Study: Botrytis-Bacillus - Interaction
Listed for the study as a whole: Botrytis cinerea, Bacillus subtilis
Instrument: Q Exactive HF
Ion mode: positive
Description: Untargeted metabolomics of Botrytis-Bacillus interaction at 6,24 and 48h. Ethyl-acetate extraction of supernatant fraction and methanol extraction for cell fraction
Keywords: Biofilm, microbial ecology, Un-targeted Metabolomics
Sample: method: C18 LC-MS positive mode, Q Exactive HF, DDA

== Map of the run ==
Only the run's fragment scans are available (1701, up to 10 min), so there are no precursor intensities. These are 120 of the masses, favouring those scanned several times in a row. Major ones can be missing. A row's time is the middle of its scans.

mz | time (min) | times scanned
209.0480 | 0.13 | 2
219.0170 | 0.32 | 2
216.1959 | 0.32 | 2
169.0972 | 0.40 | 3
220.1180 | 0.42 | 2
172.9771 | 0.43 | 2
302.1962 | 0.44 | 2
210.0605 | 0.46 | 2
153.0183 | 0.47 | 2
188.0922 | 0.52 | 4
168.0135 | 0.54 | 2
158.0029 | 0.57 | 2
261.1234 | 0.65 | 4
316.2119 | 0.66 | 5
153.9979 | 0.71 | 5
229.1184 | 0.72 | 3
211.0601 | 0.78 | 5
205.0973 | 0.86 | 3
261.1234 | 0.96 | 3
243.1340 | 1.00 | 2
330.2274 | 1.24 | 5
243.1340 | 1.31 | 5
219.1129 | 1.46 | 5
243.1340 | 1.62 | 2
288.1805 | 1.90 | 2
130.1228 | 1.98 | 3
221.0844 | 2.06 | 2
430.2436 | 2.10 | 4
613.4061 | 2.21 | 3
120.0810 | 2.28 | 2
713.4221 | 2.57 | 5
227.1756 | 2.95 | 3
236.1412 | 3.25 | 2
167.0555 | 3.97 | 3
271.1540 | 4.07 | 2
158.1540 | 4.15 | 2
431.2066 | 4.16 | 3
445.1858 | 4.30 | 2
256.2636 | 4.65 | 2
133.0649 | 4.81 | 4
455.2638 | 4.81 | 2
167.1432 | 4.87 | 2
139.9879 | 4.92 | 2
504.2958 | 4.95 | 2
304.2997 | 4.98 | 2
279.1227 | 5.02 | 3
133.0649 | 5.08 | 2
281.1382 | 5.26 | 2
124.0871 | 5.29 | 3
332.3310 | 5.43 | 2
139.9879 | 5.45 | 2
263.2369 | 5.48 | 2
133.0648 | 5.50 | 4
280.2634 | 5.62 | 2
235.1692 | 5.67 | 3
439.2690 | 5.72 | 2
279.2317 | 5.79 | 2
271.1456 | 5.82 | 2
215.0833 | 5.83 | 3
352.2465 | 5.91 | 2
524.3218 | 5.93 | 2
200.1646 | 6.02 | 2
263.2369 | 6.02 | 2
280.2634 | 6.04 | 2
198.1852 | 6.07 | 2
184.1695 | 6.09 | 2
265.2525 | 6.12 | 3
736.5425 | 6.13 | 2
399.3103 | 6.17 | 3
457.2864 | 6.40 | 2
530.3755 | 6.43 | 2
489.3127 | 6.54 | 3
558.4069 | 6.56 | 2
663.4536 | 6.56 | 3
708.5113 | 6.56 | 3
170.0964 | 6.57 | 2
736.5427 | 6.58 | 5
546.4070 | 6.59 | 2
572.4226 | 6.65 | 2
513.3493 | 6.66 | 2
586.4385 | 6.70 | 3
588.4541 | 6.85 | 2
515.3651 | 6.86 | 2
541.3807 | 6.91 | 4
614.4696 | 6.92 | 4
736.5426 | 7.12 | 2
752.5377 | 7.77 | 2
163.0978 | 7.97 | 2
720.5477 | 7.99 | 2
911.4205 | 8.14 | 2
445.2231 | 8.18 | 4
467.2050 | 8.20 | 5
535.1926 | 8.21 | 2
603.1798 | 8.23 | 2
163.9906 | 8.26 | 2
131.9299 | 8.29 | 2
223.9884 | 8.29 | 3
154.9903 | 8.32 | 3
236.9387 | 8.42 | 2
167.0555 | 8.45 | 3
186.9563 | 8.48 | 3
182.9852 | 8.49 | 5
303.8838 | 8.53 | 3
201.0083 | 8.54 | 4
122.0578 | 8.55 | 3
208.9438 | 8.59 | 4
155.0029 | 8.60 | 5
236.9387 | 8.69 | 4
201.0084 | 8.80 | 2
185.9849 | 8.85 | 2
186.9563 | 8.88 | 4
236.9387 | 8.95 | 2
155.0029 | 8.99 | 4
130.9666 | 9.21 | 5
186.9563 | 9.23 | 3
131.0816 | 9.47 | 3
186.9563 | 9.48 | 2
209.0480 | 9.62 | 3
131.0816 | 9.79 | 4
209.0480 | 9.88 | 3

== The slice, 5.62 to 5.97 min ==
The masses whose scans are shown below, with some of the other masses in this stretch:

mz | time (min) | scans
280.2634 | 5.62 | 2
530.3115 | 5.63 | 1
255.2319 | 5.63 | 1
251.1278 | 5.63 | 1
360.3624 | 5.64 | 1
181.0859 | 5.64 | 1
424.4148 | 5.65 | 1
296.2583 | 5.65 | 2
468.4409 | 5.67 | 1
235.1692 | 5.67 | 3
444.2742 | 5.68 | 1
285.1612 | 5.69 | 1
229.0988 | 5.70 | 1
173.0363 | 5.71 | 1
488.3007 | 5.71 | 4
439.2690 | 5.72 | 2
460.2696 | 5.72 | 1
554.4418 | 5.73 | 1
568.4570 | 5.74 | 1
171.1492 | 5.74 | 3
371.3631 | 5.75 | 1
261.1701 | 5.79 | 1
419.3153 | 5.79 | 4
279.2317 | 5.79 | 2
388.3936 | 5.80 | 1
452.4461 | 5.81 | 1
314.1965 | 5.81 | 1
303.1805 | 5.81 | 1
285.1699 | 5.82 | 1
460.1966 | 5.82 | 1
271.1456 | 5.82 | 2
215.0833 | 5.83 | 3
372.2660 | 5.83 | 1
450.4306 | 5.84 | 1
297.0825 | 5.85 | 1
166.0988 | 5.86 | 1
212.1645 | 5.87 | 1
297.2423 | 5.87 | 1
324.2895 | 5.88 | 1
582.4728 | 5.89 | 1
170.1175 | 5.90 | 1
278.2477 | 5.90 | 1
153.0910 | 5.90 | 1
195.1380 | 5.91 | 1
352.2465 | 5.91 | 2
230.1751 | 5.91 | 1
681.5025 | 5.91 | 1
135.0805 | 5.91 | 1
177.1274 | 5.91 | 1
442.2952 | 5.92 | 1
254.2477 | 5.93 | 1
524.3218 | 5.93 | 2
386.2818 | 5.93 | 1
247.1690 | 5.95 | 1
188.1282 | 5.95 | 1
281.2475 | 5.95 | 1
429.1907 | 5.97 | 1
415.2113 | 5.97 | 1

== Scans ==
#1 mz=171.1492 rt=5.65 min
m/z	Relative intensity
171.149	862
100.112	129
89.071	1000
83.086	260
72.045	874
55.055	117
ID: Likely formula C9H18N2O ([M+H]+, ion C9H19N2O+). (p = 0.89).
Candidates for C9H18N2O [M+H]+, with the chance of each: 0.28 3-Cyclohexyl-1,1-dimethylurea, CN(C)C(=O)NC1CCCCC1; 0.72 not listed
Annotated peaks: m/z 55.055 C4H7+; m/z 72.045 C3H6NO+ loss of C6H13N; m/z 83.086 C6H11+ loss of C3H8N2O; m/z 89.071 C3H9N2O+ loss of C6H10; m/z 100.112 C6H14N+ loss of C3H5NO; m/z 171.149 precursor

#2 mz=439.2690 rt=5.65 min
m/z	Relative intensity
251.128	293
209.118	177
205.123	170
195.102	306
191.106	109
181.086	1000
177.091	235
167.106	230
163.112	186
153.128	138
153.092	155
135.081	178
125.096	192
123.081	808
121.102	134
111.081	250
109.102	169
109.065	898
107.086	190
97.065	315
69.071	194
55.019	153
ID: The ion is C24H39O7+. (p = 1.00).
Annotated peaks: m/z 55.019 C3H3O+; m/z 69.071 C5H9+; m/z 97.065 C6H9O+; m/z 107.086 C8H11+; m/z 109.065 C7H9O+; m/z 109.102 C8H13+; m/z 111.081 C7H11O+; m/z 121.102 C9H13+; m/z 123.081 C8H11O+; m/z 125.096 C8H13O+; m/z 135.081 C9H11O+; m/z 153.092 C9H13O2+; m/z 153.128 C10H17O+; m/z 163.112 C11H15O+; m/z 167.106 C10H15O2+; m/z 177.091 C11H13O2+; m/z 181.086 C10H13O3+; m/z 195.102 C11H15O3+; m/z 205.123 C13H17O2+; m/z 209.118 C12H17O3+; m/z 251.128 C14H19O4+

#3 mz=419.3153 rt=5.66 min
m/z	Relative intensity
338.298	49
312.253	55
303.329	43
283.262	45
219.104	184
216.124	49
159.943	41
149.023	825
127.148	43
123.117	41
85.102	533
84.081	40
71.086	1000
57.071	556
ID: Likely formula C26H42O4 ([M+H]+, ion C26H43O4+). (p = 0.96). Class: Benzene and substituted derivatives.
Annotated peaks: m/z 57.071 C4H9+; m/z 71.086 C5H11+; m/z 85.102 C6H13+; m/z 123.117 C9H15+; m/z 127.148 C9H19+; m/z 149.023 C8H5O3+

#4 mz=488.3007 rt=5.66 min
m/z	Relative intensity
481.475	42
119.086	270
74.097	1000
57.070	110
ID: Ion formula probably C28H42NO6+. A better scan would help confirm this. (p = 0.70).
Annotated peaks: m/z 57.070 C4H9+; m/z 74.097 C4H12N+; m/z 119.086 C9H11+

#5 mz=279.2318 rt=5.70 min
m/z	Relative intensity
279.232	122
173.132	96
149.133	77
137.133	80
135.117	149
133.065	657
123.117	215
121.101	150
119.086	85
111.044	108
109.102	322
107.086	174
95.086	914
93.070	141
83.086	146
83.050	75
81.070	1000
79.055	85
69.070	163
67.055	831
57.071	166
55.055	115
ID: The ion is C18H31O2+. (p = 1.00). Class: Fatty Acyls.
Annotated peaks: m/z 55.055 C4H7+; m/z 57.071 C4H9+; m/z 67.055 C5H7+; m/z 69.070 C5H9+; m/z 79.055 C6H7+; m/z 81.070 C6H9+; m/z 83.050 C5H7O+; m/z 83.086 C6H11+; m/z 93.070 C7H9+; m/z 95.086 C7H11+; m/z 107.086 C8H11+; m/z 109.102 C8H13+; m/z 111.044 C6H7O2+; m/z 119.086 C9H11+; m/z 121.101 C9H13+; m/z 123.117 C9H15+; m/z 133.065 C9H9O+; m/z 135.117 C10H15+; m/z 137.133 C10H17+; m/z 149.133 C11H17+; m/z 279.232 precursor

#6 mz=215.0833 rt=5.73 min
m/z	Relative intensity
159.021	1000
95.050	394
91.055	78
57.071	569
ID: Likely formula C10H15O3P ([M+H]+, ion C10H16O3P+). (p = 0.83).
Candidates for C10H15O3P [M+H]+, with the chance of each: 0.14 tert-butyl(phenoxy)phosphinic acid, CC(C)(C)P(=O)(O)Oc1ccccc1; 0.04 (2-tert-butylphenyl) dihydrogen phosphite, CC(C)(C)c1ccccc1OP(O)O; 0.82 not listed
Annotated peaks: m/z 57.071 C4H9+; m/z 91.055 C7H7+; m/z 159.021 C6H8O3P+ loss of C4H8

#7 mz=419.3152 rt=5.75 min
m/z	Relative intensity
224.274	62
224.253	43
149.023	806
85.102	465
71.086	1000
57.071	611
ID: Likely formula C26H42O4 ([M+H]+, ion C26H43O4+). (p = 0.97). Class: Benzene and substituted derivatives.
Annotated peaks: m/z 57.071 C4H9+; m/z 71.086 C5H11+; m/z 85.102 C6H13+; m/z 149.023 C8H5O3+

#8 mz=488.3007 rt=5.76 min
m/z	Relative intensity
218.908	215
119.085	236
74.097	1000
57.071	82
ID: By mass alone: 119.085 C9H11+, 74.097 C4H12N+. Tentative formulas, best first: C28H42NO6+, score 0.46.

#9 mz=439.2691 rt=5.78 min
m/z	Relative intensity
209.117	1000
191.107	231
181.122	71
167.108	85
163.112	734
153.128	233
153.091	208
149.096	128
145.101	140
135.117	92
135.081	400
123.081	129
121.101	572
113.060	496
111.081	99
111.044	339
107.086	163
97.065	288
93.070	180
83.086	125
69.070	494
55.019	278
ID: The ion is C24H39O7+. (p = 0.99).
Annotated peaks: m/z 55.019 C3H3O+; m/z 69.070 C5H9+; m/z 83.086 C6H11+; m/z 93.070 C7H9+; m/z 97.065 C6H9O+; m/z 107.086 C8H11+; m/z 111.044 C6H7O2+; m/z 111.081 C7H11O+; m/z 113.060 C6H9O2+; m/z 121.101 C9H13+; m/z 123.081 C8H11O+; m/z 135.081 C9H11O+; m/z 135.117 C10H15+; m/z 145.101 C11H13+; m/z 149.096 C10H13O+; m/z 153.091 C9H13O2+; m/z 153.128 C10H17O+; m/z 163.112 C11H15O+; m/z 167.108 C10H15O2+; m/z 181.122 C11H17O2+; m/z 191.107 C12H15O2+; m/z 209.117 C12H17O3+

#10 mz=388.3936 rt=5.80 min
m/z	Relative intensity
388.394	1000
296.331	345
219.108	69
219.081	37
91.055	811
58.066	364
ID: N-Benzyldimethylstearyl ammonium, CCCCCCCCCCCCCCCCCC[N+](C)(C)Cc1ccccc1 or a close isomer (C27H50N, [M]+). (p = 0.97). Class: Benzene and substituted derivatives.
Annotated peaks: m/z 58.066 C3H8N+; m/z 91.055 C7H7+; m/z 388.394 precursor

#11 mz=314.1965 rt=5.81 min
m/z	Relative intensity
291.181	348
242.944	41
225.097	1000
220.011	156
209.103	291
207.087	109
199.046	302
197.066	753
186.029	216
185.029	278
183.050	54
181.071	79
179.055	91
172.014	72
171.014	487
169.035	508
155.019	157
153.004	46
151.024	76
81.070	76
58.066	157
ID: By mass alone: 81.070 C6H9+, 58.066 C3H8N+.

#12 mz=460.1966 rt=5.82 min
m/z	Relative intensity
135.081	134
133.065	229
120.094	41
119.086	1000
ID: The ion is best explained as C24H30NO8+.
Annotated peaks: m/z 119.086 C9H11+; m/z 133.065 C9H9O+; m/z 135.081 C9H11O+

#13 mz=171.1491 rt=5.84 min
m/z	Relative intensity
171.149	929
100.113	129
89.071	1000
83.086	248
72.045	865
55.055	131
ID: Likely formula C9H18N2O ([M+H]+, ion C9H19N2O+). (p = 0.90).
Candidates for C9H18N2O [M+H]+, with the chance of each: 0.28 3-Cyclohexyl-1,1-dimethylurea, CN(C)C(=O)NC1CCCCC1; 0.72 not listed
Annotated peaks: m/z 55.055 C4H7+; m/z 72.045 C3H6NO+ loss of C6H13N; m/z 83.086 C6H11+ loss of C3H8N2O; m/z 89.071 C3H9N2O+ loss of C6H10; m/z 100.113 C6H14N+ loss of C3H5NO; m/z 171.149 precursor

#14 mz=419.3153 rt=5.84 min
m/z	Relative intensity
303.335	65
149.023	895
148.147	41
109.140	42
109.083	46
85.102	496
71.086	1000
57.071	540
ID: Likely formula C26H42O4 ([M+H]+, ion C26H43O4+). (p = 0.97). Class: Benzene and substituted derivatives.
Annotated peaks: m/z 57.071 C4H9+; m/z 71.086 C5H11+; m/z 85.102 C6H13+; m/z 149.023 C8H5O3+

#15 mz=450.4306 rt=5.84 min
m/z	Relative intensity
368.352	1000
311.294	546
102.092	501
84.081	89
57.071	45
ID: The ion is C29H56NO2+.

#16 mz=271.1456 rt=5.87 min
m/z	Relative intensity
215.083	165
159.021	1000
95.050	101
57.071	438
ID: Likely formula C14H23O3P ([M+H]+, ion C14H24O3P+). (p = 0.87). Class: Benzene and substituted derivatives.
Candidates for C14H23O3P [M+H]+, with the chance of each: 0.36 (2,4-ditert-butylphenyl) dihydrogen phosphite, CC(C)(C)c1ccc(OP(O)O)c(C(C)(C)C)c1; 0.64 not listed
Annotated peaks: m/z 57.071 C4H9+; m/z 159.021 C6H8O3P+; m/z 215.083 C10H16O3P+ loss of C4H8

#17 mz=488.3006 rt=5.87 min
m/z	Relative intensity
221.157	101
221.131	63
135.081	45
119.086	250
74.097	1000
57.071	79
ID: Ion formula probably C28H42NO6+. Another ion of the same compound would help confirm this. (p = 0.55).
Annotated peaks: m/z 57.071 C4H9+; m/z 74.097 C4H12N+; m/z 119.086 C9H11+; m/z 135.081 C9H11O+

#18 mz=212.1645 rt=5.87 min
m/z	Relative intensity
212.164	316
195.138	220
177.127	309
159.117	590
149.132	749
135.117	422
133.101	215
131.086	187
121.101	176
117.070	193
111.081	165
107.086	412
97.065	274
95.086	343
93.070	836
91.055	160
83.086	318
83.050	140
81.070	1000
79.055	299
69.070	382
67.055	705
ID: The ion is C12H22NO2+. (p = 1.00).
Annotated peaks: m/z 67.055 C5H7+; m/z 69.070 C5H9+; m/z 79.055 C6H7+; m/z 81.070 C6H9+; m/z 83.050 C5H7O+; m/z 83.086 C6H11+; m/z 91.055 C7H7+; m/z 93.070 C7H9+; m/z 95.086 C7H11+; m/z 97.065 C6H9O+; m/z 107.086 C8H11+; m/z 111.081 C7H11O+; m/z 117.070 C9H9+; m/z 121.101 C9H13+ loss of C3H9NO2; m/z 131.086 C10H11+; m/z 133.101 C10H13+; m/z 135.117 C10H15+ loss of C2H7NO2; m/z 149.132 C11H17+ loss of CH5NO2; m/z 159.117 C12H15+ loss of 2 H2O + NH3; m/z 177.127 C12H17O+ loss of H2O + NH3; m/z 195.138 C12H19O2+ loss of NH3; m/z 212.164 precursor

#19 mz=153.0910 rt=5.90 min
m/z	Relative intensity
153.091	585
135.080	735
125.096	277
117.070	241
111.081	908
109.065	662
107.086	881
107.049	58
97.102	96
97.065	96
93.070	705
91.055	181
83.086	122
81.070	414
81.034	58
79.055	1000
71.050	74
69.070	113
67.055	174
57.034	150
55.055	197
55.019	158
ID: The ion is C9H13O2+. (p = 1.00).
Annotated peaks: m/z 55.019 C3H3O+ loss of C6H10O; m/z 55.055 C4H7+ loss of C5H6O2; m/z 57.034 C3H5O+ loss of C6H8O; m/z 67.055 C5H7+ loss of C4H6O2; m/z 69.070 C5H9+ loss of C4H4O2; m/z 71.050 C4H7O+ loss of C5H6O; m/z 79.055 C6H7+ loss of C3H6O2; m/z 81.034 C5H5O+ loss of C4H8O; m/z 81.070 C6H9+ loss of C3H4O2; m/z 83.086 C6H11+ loss of C3H2O2; m/z 91.055 C7H7+ loss of C2H6O2; m/z 93.070 C7H9+ loss of C2H4O2; m/z 97.065 C6H9O+ loss of C3H4O; m/z 97.102 C7H13+ loss of C2O2; m/z 107.049 C7H7O+ loss of C2H6O; m/z 107.086 C8H11+ loss of CH2O2; m/z 109.065 C7H9O+ loss of C2H4O; m/z 111.081 C7H11O+ loss of C2H2O; m/z 117.070 C9H9+ loss of 2 H2O; m/z 125.096 C8H13O+ loss of CO; m/z 135.080 C9H11O+ loss of H2O; m/z 153.091 precursor

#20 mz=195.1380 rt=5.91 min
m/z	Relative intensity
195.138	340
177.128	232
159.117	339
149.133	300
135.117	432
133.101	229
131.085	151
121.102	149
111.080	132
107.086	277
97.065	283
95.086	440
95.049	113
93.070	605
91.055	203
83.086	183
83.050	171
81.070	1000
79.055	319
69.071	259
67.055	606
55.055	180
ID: The ion is C12H19O2+. (p = 1.00).
Annotated peaks: m/z 55.055 C4H7+; m/z 67.055 C5H7+; m/z 69.071 C5H9+; m/z 79.055 C6H7+; m/z 81.070 C6H9+; m/z 83.050 C5H7O+; m/z 83.086 C6H11+; m/z 91.055 C7H7+; m/z 93.070 C7H9+; m/z 95.049 C6H7O+; m/z 95.086 C7H11+; m/z 97.065 C6H9O+ loss of C6H10O; m/z 107.086 C8H11+ loss of C4H8O2; m/z 111.080 C7H11O+ loss of C5H8O; m/z 121.102 C9H13+ loss of C3H6O2; m/z 131.085 C10H11+; m/z 133.101 C10H13+ loss of C2H6O2; m/z 135.117 C10H15+ loss of C2H4O2; m/z 149.133 C11H17+ loss of CH2O2; m/z 159.117 C12H15+ loss of 2 H2O; m/z 177.128 C12H17O+ loss of H2O; m/z 195.138 precursor

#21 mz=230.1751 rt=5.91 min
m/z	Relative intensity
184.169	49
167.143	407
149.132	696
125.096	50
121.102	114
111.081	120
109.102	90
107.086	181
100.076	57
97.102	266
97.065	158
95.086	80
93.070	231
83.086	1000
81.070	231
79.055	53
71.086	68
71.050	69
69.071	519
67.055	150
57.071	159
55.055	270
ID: Level 3: related to the [M+H]+ ion of Dodecanedioic acid, O=C(O)CCCCCCCCCCC(=O)O, with +HN -O (-0.9840 Da). (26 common, 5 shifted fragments) Formula C12H23NO3, [M+H]+. Suggests O replaced by NH (such as acid to amide). The link is tentative.
Annotated peaks: m/z 55.055 C4H7+; m/z 57.071 C4H9+; m/z 67.055 C5H7+; m/z 69.071 C5H9+; m/z 71.050 C4H7O+; m/z 71.086 C5H11+; m/z 79.055 C6H7+; m/z 81.070 C6H9+; m/z 83.086 C6H11+; m/z 93.070 C7H9+; m/z 95.086 C7H11+; m/z 97.065 C6H9O+; m/z 97.102 C7H13+; m/z 100.076 C5H10NO+; m/z 107.086 C8H11+; m/z 109.102 C8H13+; m/z 111.081 C7H11O+; m/z 121.102 C9H13+; m/z 125.096 C8H13O+; m/z 149.132 C11H17+; m/z 167.143 C11H19O+ loss of CH5NO2; m/z 184.169 C11H22NO+ loss of CH2O2

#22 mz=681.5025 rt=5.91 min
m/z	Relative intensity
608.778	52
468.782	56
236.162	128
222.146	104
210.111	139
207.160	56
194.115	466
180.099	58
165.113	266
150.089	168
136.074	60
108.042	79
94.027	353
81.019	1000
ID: Likely formula C18H35NO4 ([2M+Na]+, ion C36H70N2NaO8+). Another ion of the same compound would help confirm this. (p = 0.72).
Annotated peaks: m/z 94.027 C3H5NNaO+; m/z 108.042 C4H7NNaO+; m/z 136.074 C6H11NNaO+; m/z 150.089 C7H13NNaO+; m/z 165.113 C7H17O4+; m/z 194.115 C9H17NNaO2+; m/z 207.160 C10H23O4+; m/z 210.111 C9H17NNaO3+; m/z 236.162 C12H23NNaO2+

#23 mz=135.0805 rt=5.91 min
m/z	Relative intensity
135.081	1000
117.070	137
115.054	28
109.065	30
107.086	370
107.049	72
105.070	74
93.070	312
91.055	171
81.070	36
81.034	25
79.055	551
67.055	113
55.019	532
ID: The ion is C9H11O+. (p = 0.99).
Annotated peaks: m/z 55.019 C3H3O+ loss of C6H8; m/z 67.055 C5H7+ loss of C4H4O; m/z 79.055 C6H7+ loss of C3H4O; m/z 81.034 C5H5O+ loss of C4H6; m/z 81.070 C6H9+ loss of C3H2O; m/z 91.055 C7H7+ loss of C2H4O; m/z 93.070 C7H9+ loss of C2H2O; m/z 105.070 C8H9+ loss of CH2O; m/z 107.049 C7H7O+ loss of C2H4; m/z 107.086 C8H11+ loss of CO; m/z 109.065 C7H9O+ loss of C2H2; m/z 117.070 C9H9+ loss of H2O; m/z 135.081 precursor

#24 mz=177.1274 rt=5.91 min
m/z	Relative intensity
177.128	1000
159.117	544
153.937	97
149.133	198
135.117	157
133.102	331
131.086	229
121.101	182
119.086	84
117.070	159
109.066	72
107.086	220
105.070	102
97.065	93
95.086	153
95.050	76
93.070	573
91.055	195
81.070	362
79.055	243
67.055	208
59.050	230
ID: The ion is C12H17O+. (p = 1.00).
Annotated peaks: m/z 59.050 C3H7O+; m/z 67.055 C5H7+; m/z 79.055 C6H7+ loss of C6H10O; m/z 81.070 C6H9+ loss of C6H8O; m/z 91.055 C7H7+ loss of C5H10O; m/z 93.070 C7H9+ loss of C5H8O; m/z 95.050 C6H7O+ loss of C6H10; m/z 95.086 C7H11+ loss of C5H6O; m/z 97.065 C6H9O+ loss of C6H8; m/z 105.070 C8H9+ loss of C4H8O; m/z 107.086 C8H11+ loss of C4H6O; m/z 109.066 C7H9O+ loss of C5H8; m/z 117.070 C9H9+ loss of C3H8O; m/z 119.086 C9H11+ loss of C3H6O; m/z 121.101 C9H13+ loss of C3H4O; m/z 131.086 C10H11+ loss of C2H6O; m/z 133.102 C10H13+ loss of C2H4O; m/z 135.117 C10H15+ loss of C2H2O; m/z 149.133 C11H17+ loss of CO; m/z 159.117 C12H15+ loss of H2O; m/z 177.128 precursor

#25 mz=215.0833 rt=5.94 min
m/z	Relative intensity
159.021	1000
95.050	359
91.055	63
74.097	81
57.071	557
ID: The ion is C12H16KO+. Another ion of the same compound would help confirm this. (p = 0.98).
Annotated peaks: m/z 57.071 C4H9+; m/z 91.055 C7H7+; m/z 95.050 C6H7O+; m/z 159.021 C8H8KO+ loss of C4H8

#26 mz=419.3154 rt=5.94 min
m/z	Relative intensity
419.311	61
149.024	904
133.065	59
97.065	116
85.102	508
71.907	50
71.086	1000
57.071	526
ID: Likely formula C26H42O4 ([M+H]+, ion C26H43O4+). (p = 0.97). Class: Benzene and substituted derivatives.
Annotated peaks: m/z 57.071 C4H9+; m/z 71.086 C5H11+; m/z 85.102 C6H13+; m/z 97.065 C6H9O+; m/z 133.065 C9H9O+; m/z 149.024 C8H5O3+

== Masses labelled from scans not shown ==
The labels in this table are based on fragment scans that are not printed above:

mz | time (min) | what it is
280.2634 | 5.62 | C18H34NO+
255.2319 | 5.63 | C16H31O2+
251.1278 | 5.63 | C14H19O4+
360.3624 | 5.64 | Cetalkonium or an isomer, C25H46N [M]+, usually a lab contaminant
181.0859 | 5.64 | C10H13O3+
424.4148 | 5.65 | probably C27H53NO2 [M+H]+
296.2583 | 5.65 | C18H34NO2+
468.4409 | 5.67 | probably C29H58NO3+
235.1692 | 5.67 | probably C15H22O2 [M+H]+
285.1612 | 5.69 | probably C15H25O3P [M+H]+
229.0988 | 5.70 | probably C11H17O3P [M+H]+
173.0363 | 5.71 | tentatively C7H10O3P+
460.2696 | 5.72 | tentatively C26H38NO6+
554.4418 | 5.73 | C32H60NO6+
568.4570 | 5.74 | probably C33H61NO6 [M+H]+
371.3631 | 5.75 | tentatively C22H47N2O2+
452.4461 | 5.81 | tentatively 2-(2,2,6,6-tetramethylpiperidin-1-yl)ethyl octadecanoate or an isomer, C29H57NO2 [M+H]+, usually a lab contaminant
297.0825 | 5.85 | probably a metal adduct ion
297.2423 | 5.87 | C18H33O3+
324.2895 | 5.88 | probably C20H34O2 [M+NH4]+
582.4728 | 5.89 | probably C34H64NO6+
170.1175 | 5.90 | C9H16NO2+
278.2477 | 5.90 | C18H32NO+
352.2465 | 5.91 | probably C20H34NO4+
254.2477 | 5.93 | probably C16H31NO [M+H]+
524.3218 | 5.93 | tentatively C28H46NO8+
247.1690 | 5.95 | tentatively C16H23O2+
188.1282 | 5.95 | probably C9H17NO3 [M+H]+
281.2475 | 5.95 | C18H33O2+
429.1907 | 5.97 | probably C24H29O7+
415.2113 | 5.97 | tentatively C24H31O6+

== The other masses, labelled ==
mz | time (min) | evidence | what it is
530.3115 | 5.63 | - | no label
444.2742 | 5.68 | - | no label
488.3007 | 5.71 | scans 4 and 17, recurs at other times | tentatively C28H42NO6+ (perhaps background, or a peak's tail)
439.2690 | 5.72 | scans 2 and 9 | C24H39O7+
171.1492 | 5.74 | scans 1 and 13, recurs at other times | probably C9H18N2O [M+H]+ (perhaps background, or a peak's tail)
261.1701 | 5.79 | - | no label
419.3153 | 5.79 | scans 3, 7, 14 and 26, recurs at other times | probably C26H42O4 [M+H]+ (perhaps background, or a peak's tail)
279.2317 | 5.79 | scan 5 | C18H31O2+
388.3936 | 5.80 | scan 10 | N-Benzyldimethylstearyl ammonium or an isomer, C27H50N [M]+, usually a lab contaminant
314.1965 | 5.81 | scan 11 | no label
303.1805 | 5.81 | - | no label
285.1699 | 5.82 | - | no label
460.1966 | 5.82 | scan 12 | C24H30NO8+
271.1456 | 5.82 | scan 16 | probably C14H23O3P [M+H]+
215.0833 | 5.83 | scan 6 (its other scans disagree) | probably C10H15O3P [M+H]+
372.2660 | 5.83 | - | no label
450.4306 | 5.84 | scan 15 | probably C29H56NO2+
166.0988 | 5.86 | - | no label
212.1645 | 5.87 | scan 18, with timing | probably [M+H-H2O]+ of the molecule that gives 230.1751 (C12H23NO3)
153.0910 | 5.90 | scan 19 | C9H13O2+
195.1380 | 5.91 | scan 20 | C12H19O2+
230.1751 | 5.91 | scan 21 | probably C12H23NO3 [M+H]+
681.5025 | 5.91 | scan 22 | probably C18H35NO4 [2M+Na]+
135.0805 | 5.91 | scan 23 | C9H11O+
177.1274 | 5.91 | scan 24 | C12H17O+
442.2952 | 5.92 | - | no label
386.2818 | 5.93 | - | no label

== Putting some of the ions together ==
- At 5.91 min, 2 masses probably come from one molecule, C12H23NO3: 230.1751 [M+H]+ and 212.1645 [M+H-H2O]+.